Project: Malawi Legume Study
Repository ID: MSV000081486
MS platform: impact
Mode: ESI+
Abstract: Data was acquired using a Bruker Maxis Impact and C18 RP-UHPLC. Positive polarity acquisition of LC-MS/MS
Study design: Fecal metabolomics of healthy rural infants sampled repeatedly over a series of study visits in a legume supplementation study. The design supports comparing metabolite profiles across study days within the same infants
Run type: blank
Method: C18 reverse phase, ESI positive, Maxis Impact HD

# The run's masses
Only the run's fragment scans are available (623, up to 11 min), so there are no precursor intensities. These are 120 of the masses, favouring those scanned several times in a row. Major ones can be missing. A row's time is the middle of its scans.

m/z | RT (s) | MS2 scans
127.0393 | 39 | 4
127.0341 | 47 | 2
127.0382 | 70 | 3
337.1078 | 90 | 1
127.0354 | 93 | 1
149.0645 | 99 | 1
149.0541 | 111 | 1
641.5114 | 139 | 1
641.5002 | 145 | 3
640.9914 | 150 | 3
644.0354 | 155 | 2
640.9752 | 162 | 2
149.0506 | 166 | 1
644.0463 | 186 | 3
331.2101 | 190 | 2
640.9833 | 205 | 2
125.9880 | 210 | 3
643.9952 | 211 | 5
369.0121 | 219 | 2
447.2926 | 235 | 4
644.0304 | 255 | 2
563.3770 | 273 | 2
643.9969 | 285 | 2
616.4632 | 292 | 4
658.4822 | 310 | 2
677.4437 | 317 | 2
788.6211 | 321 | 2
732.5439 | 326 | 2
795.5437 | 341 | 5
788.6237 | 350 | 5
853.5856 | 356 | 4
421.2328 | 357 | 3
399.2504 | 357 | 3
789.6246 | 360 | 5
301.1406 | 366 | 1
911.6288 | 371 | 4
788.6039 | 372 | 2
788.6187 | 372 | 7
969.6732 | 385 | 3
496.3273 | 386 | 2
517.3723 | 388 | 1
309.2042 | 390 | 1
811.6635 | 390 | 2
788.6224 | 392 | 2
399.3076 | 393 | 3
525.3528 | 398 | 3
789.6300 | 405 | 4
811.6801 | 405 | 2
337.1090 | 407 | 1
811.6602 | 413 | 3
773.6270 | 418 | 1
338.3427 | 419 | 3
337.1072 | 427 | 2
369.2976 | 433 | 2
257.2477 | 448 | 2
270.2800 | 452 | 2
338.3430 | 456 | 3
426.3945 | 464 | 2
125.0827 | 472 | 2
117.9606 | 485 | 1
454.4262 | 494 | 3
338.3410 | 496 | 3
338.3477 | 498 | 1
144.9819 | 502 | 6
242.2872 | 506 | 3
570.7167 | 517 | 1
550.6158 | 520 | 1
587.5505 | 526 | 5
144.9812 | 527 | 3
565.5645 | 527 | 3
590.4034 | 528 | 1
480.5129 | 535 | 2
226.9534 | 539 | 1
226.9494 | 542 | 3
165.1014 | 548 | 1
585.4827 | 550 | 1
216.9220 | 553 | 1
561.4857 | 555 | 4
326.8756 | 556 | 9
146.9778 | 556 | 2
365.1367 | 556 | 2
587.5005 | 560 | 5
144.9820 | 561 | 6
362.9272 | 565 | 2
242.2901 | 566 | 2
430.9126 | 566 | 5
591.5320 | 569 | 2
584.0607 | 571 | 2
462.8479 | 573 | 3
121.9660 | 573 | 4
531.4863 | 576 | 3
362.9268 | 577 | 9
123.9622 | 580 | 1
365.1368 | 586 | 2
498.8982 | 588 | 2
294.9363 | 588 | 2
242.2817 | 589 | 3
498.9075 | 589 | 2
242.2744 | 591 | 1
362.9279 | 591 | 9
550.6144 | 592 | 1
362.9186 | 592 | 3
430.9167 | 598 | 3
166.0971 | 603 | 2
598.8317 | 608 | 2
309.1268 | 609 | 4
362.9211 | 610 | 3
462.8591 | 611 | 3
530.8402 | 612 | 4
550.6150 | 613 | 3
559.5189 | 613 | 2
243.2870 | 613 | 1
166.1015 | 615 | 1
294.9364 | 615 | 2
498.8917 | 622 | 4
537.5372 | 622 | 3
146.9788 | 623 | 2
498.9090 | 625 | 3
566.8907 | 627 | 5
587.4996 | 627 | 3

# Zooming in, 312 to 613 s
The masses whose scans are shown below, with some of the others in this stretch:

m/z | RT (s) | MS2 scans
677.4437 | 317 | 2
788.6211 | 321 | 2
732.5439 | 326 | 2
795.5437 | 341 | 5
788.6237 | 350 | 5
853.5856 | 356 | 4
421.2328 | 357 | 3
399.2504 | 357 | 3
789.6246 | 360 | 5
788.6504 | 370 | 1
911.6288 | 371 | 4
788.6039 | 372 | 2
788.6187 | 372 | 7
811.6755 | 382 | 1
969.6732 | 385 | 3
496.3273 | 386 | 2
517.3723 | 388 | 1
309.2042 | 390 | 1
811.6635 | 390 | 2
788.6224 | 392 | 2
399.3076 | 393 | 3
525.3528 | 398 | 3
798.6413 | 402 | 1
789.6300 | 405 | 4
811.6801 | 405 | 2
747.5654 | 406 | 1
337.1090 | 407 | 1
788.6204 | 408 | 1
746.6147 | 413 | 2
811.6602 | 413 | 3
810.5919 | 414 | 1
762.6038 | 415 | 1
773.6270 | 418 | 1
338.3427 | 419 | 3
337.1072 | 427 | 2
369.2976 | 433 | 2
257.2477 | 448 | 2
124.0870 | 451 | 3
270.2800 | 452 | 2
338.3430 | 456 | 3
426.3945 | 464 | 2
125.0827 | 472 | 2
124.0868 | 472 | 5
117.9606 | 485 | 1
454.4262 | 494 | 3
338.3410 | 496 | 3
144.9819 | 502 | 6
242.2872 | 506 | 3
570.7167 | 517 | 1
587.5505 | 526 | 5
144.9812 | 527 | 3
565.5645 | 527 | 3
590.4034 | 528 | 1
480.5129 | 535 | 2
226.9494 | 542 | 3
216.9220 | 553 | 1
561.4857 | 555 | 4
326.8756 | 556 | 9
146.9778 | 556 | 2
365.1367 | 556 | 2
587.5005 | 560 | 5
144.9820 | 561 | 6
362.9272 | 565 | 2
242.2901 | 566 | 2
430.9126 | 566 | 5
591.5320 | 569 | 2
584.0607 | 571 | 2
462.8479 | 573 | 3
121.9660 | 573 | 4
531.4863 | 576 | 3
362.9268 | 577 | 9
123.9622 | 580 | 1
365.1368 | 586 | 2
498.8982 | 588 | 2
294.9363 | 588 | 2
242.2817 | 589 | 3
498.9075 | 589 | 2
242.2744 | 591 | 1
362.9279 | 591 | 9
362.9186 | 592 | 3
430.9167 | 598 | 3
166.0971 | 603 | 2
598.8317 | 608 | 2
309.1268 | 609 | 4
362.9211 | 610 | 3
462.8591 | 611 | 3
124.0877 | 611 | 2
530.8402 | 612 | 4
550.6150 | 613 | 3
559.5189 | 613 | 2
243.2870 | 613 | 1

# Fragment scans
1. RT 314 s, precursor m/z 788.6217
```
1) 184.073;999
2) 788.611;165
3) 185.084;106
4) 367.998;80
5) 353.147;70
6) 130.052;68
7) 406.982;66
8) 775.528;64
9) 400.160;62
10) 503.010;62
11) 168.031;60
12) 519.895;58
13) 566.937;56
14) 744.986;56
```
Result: PC 36:1, C44H86NO8P, [M+H]+; phosphatidylcholine by its class-specific fragments.
Fragment ions: 184.073 = C5H15NO4P+ | 788.611 = C44H87NO8P+ precursor

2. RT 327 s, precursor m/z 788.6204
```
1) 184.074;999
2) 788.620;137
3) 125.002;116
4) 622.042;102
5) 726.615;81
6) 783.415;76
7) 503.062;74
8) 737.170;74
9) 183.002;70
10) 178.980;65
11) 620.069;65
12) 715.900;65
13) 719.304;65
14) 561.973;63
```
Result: [M+H]+ of PC 36:1, C44H86NO8P (rule-based lipid annotation).
Fragment ions: 726.615 = C43H85NO5P+ (loss of CH2O3) | 788.620 = C44H87NO8P+ precursor

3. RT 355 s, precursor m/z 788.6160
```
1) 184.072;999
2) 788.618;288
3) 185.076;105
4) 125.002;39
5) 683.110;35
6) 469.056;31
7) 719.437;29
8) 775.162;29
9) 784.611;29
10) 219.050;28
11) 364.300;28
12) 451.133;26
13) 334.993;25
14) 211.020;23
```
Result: Level 3: PC 36:1 | C44H86NO8P | [M+H]+.
Fragment ions: 184.072 = C5H15NO4P+ | 788.618 = C44H87NO8P+ precursor

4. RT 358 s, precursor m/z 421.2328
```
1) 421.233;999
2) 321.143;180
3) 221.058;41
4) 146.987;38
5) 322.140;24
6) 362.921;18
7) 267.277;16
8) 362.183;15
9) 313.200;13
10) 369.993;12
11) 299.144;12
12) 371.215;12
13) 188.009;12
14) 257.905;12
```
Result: Tentatively Tri(butoxyethyl)phosphate, CCCCOCCOP(=O)(OCCOCCCC)OCCOCCCC (C18H39O7P, [M+Na]+). Class: Organic phosphoric acids and derivatives.
Ranked candidates for C18H39O7P [M+Na]+: Tri(butoxyethyl)phosphate, CCCCOCCOP(=O)(OCCOCCCC)OCCOCCCC, p=0.72 | something else, p=0.28
Fragment ions: 321.143 = C12H27NaO6P+ | 421.233 = C18H39NaO7P+ precursor

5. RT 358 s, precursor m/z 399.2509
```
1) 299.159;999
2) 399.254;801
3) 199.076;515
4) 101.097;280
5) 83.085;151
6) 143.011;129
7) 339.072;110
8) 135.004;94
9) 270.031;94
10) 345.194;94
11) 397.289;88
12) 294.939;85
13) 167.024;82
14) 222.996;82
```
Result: Appears at about the same time as scan 4, and together they fit one molecule, C18H39O7P, as [M+Na]+ there and [M+H]+ here. That would make the ion C18H40O7P+.

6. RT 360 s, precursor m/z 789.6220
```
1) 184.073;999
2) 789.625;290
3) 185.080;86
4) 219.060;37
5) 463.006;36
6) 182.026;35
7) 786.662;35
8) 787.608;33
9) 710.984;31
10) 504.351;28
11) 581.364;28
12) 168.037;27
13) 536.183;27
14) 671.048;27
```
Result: A weak lead: PC 36:1, C44H86NO8P, [M+H]+. What was isolated is the M+1 isotope of that ion.

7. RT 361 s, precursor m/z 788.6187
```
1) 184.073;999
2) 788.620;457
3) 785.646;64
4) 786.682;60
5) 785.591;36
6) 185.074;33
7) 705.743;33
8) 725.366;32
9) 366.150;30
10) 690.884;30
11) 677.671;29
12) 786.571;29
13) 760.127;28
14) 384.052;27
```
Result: PC 36:1, C44H86NO8P, [M+H]+; phosphatidylcholine by its class-specific fragments.
Fragment ions: 184.073 = C5H15NO4P+ | 788.620 = C44H87NO8P+ precursor

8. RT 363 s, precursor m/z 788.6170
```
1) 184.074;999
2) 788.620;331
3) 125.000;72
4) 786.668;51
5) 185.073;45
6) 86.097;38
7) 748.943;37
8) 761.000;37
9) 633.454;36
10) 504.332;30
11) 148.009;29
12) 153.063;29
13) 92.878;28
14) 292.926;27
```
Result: Fragments are those of a phosphatidylcholine. Mass fits PC 36:1, C44H86NO8P, as [M+H]+.
Fragment ions: 125.000 = C2H6O4P+ | 184.074 = C5H15NO4P+ | 788.620 = C44H87NO8P+ precursor

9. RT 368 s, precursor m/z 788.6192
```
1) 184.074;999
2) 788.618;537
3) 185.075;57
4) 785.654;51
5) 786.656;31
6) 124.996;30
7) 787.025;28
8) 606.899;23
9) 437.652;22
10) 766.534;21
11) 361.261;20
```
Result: Fragments are those of a phosphatidylcholine. Mass fits PC 36:1, C44H86NO8P, as [M+H]+.
Fragment ions: 184.074 = C5H15NO4P+ | 788.618 = C44H87NO8P+ precursor

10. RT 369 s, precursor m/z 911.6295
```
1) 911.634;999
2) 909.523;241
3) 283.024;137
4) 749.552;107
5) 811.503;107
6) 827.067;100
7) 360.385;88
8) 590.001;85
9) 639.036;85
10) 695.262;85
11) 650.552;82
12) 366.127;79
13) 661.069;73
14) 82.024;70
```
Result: Best ion formula, uncertain: C45H92NaO16+. Another ion of the same compound would help confirm this.

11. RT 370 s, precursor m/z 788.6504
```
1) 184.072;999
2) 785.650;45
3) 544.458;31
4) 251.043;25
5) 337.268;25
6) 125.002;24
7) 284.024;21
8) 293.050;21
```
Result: Lipid: PC O-37:1 (C45H90NO7P, [M+H]+).
Fragment ions: 184.072 = C5H15NO4P+

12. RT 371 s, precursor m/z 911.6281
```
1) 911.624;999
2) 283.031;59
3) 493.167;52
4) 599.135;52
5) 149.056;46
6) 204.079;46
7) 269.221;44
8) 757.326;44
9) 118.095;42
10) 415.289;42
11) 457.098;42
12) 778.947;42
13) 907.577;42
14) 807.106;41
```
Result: Best ion formula, uncertain: C45H92NaO16+. Another ion of the same compound would help confirm this.

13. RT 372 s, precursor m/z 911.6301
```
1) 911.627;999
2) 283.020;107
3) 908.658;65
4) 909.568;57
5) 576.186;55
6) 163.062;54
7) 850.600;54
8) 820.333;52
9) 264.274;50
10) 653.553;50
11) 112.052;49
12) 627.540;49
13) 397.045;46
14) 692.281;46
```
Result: The ion is C45H92NaO16+. Another ion of the same compound would help confirm this.

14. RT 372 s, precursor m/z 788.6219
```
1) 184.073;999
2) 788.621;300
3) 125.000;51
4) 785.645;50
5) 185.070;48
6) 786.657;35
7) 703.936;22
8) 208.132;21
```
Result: Ion C44H87NO8P+, likely [M+H]+ of C44H86NO8P; structure open. Class: Glycerophospholipids.
Fragment ions: 125.000 = C2H6O4P+ | 184.073 = C5H15NO4P+ | 788.621 = C44H87NO8P+ precursor

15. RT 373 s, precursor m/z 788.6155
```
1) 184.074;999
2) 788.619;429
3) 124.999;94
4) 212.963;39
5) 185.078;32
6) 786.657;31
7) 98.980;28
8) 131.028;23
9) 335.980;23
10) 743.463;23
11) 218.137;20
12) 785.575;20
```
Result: [M+H]+ of PC 36:1, C44H86NO8P (rule-based lipid annotation). Only the total of carbons and double bonds is known.
Fragment ions: 124.999 = C2H6O4P+ | 184.074 = C5H15NO4P+ | 788.619 = C44H87NO8P+ precursor

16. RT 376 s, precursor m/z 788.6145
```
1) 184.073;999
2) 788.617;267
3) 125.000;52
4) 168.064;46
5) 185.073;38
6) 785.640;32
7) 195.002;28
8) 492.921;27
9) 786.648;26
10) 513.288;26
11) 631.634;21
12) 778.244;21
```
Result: Lipid: PC 36:1 (C44H86NO8P, [M+H]+).
Fragment ions: 125.000 = C2H6O4P+ | 168.064 = C8H10NO3+ | 184.073 = C5H15NO4P+ | 788.617 = C44H87NO8P+ precursor

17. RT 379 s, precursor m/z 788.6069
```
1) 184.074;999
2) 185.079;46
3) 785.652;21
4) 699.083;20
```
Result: Best ion formula, uncertain: C44H85NO8P+. What was isolated is the M+2 isotope of that ion.

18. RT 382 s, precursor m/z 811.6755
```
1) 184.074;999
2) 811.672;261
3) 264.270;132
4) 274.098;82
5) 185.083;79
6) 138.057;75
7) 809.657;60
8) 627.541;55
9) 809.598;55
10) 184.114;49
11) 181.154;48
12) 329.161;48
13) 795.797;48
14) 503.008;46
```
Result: A weak lead: SM 42:3;O2, C47H91N2O6P, [M+H]+. A better scan would help confirm this.
Fragment ions: 184.114 = C13H14N+ | 264.270 = C18H34N+ | 329.161 = C15H26N2O4P+ | 811.672 = C47H92N2O6P+ precursor

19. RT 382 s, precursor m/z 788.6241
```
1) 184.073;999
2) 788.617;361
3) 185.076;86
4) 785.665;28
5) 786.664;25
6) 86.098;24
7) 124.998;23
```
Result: Best ion formula, uncertain: C44H87NO8P+. A better scan would help confirm this.
Fragment ions: 184.073 = C5H15NO4P+ | 788.617 = C44H87NO8P+ precursor

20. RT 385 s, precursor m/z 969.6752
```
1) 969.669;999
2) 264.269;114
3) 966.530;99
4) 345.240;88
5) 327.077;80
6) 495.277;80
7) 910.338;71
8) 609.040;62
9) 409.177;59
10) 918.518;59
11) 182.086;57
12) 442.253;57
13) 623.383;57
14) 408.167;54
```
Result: Best ion formula, uncertain: C48H98NaO17+. Another ion of the same compound would help confirm this.

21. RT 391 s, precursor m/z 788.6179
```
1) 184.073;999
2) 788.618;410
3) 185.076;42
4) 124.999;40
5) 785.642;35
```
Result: Lipid: PC 36:1 (C44H86NO8P, [M+H]+).
Fragment ions: 124.999 = C2H6O4P+ | 184.073 = C5H15NO4P+ | 788.618 = C44H87NO8P+ precursor

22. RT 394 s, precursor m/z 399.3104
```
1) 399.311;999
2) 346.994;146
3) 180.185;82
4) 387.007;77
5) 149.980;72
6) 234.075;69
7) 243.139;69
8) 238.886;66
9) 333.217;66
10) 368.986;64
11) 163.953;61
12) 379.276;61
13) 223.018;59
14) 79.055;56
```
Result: Best ion formula, uncertain: C21H44NaO5+. Another ion of the same compound would help confirm this.

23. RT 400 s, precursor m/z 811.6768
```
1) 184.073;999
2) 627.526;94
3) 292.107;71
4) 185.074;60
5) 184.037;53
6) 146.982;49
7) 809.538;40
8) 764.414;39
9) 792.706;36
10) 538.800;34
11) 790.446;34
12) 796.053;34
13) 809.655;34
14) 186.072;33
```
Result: Probably SM 42:3;O2, C47H91N2O6P, as [M+H]+. A better scan would help confirm this.
Fragment ions: 184.037 = C4H11NO5P+ | 184.073 = C5H15NO4P+ | 627.526 = C36H72N2O4P+

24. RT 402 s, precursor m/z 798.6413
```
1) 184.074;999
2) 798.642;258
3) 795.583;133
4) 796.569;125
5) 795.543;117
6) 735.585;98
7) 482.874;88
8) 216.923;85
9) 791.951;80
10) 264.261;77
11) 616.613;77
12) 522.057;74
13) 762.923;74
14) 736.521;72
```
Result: Lipid: PC O-38:3 (C46H88NO7P, [M+H]+).
Fragment ions: 184.074 = C5H15NO4P+ | 798.642 = C46H89NO7P+ precursor

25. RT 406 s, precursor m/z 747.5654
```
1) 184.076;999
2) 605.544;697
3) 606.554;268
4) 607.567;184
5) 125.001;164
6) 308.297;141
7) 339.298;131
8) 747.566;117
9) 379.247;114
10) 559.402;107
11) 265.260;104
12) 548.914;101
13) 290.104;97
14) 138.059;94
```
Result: Best ion formula, uncertain: C40H80N2O8P+. Class: Glycerophospholipids.
Fragment ions: 125.001 = C2H6O4P+ | 184.076 = C12H10NO+ | 290.104 = C15H16NO5+ | 308.297 = C20H38NO+ | 339.298 = C20H39N2O2+ | 379.247 = C22H35O5+ | 606.554 = C35H77NO4P+ | 747.566 = C40H80N2O8P+ precursor

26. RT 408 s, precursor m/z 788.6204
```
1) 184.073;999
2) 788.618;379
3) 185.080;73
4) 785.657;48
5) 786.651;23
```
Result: Lipid: PC 36:1 (C44H86NO8P, [M+H]+).
Fragment ions: 184.073 = C5H15NO4P+ | 185.080 = C9H13O4+ | 788.618 = C44H87NO8P+ precursor

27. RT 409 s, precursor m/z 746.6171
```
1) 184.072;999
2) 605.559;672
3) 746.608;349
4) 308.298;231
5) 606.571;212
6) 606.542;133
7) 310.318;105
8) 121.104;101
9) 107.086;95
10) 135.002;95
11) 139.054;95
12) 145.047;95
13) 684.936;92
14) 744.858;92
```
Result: Ion C41H85N3O6P+, likely [M+NH4]+ of C41H81N2O6P; structure open.
Fragment ions: 107.086 = C8H11+ | 139.054 = C11H7+

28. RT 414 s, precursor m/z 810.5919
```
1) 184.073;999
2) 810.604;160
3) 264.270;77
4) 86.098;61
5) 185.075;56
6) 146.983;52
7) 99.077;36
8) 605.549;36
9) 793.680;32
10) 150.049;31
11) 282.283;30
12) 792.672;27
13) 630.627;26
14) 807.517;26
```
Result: Best ion formula, uncertain: C44H86NNaO8P+. A better scan would help confirm this.
Fragment ions: 146.983 = C2H5NaO4P+ | 264.270 = C18H34N+

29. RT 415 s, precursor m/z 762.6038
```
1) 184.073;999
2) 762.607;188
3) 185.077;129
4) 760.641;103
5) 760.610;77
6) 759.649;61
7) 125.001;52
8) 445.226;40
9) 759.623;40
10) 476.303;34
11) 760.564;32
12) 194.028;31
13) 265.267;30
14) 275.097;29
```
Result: Level 3: PC 34:0 | C42H84NO8P | [M+H]+.
Fragment ions: 184.073 = C5H15NO4P+ | 762.607 = C42H85NO8P+ precursor

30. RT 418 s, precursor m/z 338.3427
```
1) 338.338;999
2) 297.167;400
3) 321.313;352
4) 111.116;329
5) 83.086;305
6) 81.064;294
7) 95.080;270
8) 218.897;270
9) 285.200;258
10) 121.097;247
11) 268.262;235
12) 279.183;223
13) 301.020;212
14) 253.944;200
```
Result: Ion C22H44NO+, likely [M+H]+ of C22H43NO; structure open.

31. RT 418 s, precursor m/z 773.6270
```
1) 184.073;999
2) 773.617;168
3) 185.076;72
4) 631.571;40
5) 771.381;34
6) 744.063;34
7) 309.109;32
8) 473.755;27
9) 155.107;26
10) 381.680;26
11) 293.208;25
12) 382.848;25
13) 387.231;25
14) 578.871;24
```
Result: A weak lead: PC O-36:2, C44H86NO7P, [M+H]+. What was isolated is the M+1 isotope of that ion.

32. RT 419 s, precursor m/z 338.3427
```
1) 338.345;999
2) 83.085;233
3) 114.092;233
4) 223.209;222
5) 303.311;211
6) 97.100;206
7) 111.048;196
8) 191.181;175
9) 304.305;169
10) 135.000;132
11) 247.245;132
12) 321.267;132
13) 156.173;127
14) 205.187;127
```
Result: Ion C22H44NO+, likely [M+H]+ of C22H43NO; structure open.

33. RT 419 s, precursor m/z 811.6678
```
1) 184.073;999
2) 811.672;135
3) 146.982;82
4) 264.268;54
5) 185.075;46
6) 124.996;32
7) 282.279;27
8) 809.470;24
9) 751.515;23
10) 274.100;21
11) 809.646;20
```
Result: A weak lead: SM 42:3;O2, C47H91N2O6P, [M+H]+.
Fragment ions: 184.073 = C5H15NO4P+ | 264.268 = C18H34N+ | 811.672 = C47H92N2O6P+ precursor

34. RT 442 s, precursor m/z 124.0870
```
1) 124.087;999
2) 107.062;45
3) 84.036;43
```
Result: Best ion formula, uncertain: C6H10N3+. A better scan would help confirm this.

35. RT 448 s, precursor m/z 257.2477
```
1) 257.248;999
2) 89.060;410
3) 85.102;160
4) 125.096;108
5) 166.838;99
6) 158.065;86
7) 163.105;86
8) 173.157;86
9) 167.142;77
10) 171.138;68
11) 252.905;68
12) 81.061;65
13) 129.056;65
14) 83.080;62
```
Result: Ion C16H33O2+, likely [M+H]+ of C16H32O2; structure open.

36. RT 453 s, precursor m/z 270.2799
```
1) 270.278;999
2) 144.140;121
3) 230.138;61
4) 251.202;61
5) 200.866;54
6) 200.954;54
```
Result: Best ion formula, uncertain: C17H36NO+.

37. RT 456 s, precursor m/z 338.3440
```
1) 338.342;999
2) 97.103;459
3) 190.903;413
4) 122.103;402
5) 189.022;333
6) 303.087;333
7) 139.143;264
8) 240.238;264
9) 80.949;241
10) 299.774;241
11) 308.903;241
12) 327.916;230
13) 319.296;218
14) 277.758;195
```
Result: Best ion formula, uncertain: C22H44NO+. A better scan would help confirm this.

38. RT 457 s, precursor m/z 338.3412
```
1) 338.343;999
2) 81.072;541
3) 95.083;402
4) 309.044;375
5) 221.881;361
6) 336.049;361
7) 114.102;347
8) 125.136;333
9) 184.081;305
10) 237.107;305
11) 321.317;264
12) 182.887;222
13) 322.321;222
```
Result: The ion is C22H44NO+. A better scan would help confirm this.

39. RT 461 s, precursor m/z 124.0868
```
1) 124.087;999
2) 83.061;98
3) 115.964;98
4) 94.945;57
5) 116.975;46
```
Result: The ion is C6H10N3+.

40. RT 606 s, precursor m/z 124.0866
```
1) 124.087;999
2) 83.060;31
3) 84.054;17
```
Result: The ion is C6H10N3+.
Fragment ions: 83.060 = C4H7N2+ (loss of C2H3N) | 124.087 = C6H10N3+ precursor

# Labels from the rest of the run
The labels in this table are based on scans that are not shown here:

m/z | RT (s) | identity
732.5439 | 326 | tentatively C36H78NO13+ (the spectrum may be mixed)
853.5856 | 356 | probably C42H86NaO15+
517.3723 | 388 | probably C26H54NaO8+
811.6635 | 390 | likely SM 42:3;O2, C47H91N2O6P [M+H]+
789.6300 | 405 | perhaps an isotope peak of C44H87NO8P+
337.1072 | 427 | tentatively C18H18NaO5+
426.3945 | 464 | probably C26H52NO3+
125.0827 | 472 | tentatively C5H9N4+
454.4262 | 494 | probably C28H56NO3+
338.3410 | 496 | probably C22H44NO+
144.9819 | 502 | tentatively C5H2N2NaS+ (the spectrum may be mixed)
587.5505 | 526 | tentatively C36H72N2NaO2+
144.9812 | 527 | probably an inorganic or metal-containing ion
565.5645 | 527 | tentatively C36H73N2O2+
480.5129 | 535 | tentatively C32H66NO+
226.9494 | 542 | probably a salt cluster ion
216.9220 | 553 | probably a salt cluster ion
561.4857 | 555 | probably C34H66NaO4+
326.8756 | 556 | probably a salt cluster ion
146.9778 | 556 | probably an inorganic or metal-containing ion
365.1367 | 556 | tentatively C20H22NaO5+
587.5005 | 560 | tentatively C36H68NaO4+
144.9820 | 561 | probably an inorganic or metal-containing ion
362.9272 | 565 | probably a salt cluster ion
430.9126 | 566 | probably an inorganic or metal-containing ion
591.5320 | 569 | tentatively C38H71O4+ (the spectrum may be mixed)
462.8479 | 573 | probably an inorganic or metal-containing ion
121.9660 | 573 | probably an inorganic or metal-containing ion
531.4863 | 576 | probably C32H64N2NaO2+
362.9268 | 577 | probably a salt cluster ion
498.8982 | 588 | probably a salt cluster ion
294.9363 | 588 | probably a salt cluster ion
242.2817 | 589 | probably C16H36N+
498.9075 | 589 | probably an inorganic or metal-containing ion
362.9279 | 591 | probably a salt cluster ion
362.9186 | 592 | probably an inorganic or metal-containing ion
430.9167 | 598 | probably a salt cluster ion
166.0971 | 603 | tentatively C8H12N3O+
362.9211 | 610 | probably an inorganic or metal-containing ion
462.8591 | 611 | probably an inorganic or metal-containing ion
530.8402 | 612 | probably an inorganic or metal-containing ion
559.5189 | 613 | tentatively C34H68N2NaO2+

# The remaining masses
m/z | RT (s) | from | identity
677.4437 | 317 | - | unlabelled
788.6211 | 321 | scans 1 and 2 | PC 36:1, C44H86NO8P [M+H]+
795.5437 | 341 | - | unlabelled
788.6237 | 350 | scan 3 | PC 36:1, C44H86NO8P [M+H]+
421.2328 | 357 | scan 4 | tentatively Tri(butoxyethyl)phosphate, C18H39O7P [M+Na]+, usually a lab contaminant
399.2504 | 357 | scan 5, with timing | probably [M+H]+ of the molecule that gives 421.2328 (tentatively Tri(butoxyethyl)phosphate), usually a lab contaminant
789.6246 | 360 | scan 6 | perhaps an isotope peak of C44H87NO8P+
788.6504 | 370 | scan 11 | PC O-37:1, C45H90NO7P [M+H]+
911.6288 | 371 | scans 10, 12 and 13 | tentatively C45H92NaO16+
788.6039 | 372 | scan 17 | perhaps an isotope peak of C44H85NO8P+
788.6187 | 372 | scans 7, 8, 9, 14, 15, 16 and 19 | PC 36:1, C44H86NO8P [M+H]+
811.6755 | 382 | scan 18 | tentatively SM 42:3;O2, C47H91N2O6P [M+H]+
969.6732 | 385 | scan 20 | tentatively C48H98NaO17+
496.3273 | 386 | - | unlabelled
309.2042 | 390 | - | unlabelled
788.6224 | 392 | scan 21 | PC 36:1, C44H86NO8P [M+H]+
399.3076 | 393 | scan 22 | tentatively C21H44NaO5+
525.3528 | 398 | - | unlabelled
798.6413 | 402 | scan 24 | PC O-38:3, C46H88NO7P [M+H]+
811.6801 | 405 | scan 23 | likely SM 42:3;O2, C47H91N2O6P [M+H]+
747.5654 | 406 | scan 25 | tentatively C40H80N2O8P+
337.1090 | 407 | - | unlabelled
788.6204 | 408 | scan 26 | PC 36:1, C44H86NO8P [M+H]+
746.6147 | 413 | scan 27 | probably C41H81N2O6P [M+NH4]+
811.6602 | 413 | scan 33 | tentatively SM 42:3;O2, C47H91N2O6P [M+H]+
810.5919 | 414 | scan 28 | tentatively C44H86NNaO8P+
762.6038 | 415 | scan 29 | PC 34:0, C42H84NO8P [M+H]+
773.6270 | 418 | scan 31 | perhaps an isotope peak of C44H87NO7P+
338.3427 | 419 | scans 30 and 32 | probably C22H43NO [M+H]+
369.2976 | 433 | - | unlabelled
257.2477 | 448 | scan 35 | probably C16H32O2 [M+H]+
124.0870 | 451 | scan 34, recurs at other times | tentatively C6H10N3+ (perhaps background, or a peak's tail)
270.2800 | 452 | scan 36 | tentatively C17H36NO+
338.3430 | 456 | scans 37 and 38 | tentatively C22H44NO+
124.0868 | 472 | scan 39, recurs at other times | probably C6H10N3+ (perhaps background, or a peak's tail)
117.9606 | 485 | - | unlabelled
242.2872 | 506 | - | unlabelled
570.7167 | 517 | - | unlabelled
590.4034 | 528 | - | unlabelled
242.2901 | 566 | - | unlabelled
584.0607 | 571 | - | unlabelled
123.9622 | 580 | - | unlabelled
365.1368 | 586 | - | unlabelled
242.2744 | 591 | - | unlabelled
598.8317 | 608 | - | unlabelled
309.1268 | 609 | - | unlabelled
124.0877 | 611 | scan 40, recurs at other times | C6H10N3+ (perhaps background, or a peak's tail)
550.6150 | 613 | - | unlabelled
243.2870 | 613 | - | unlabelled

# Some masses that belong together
- At 357 s, 2 masses probably come from one molecule, tentatively Tri(butoxyethyl)phosphate (C18H39O7P), usually a lab contaminant: 421.2328 [M+Na]+ and 399.2504 [M+H]+.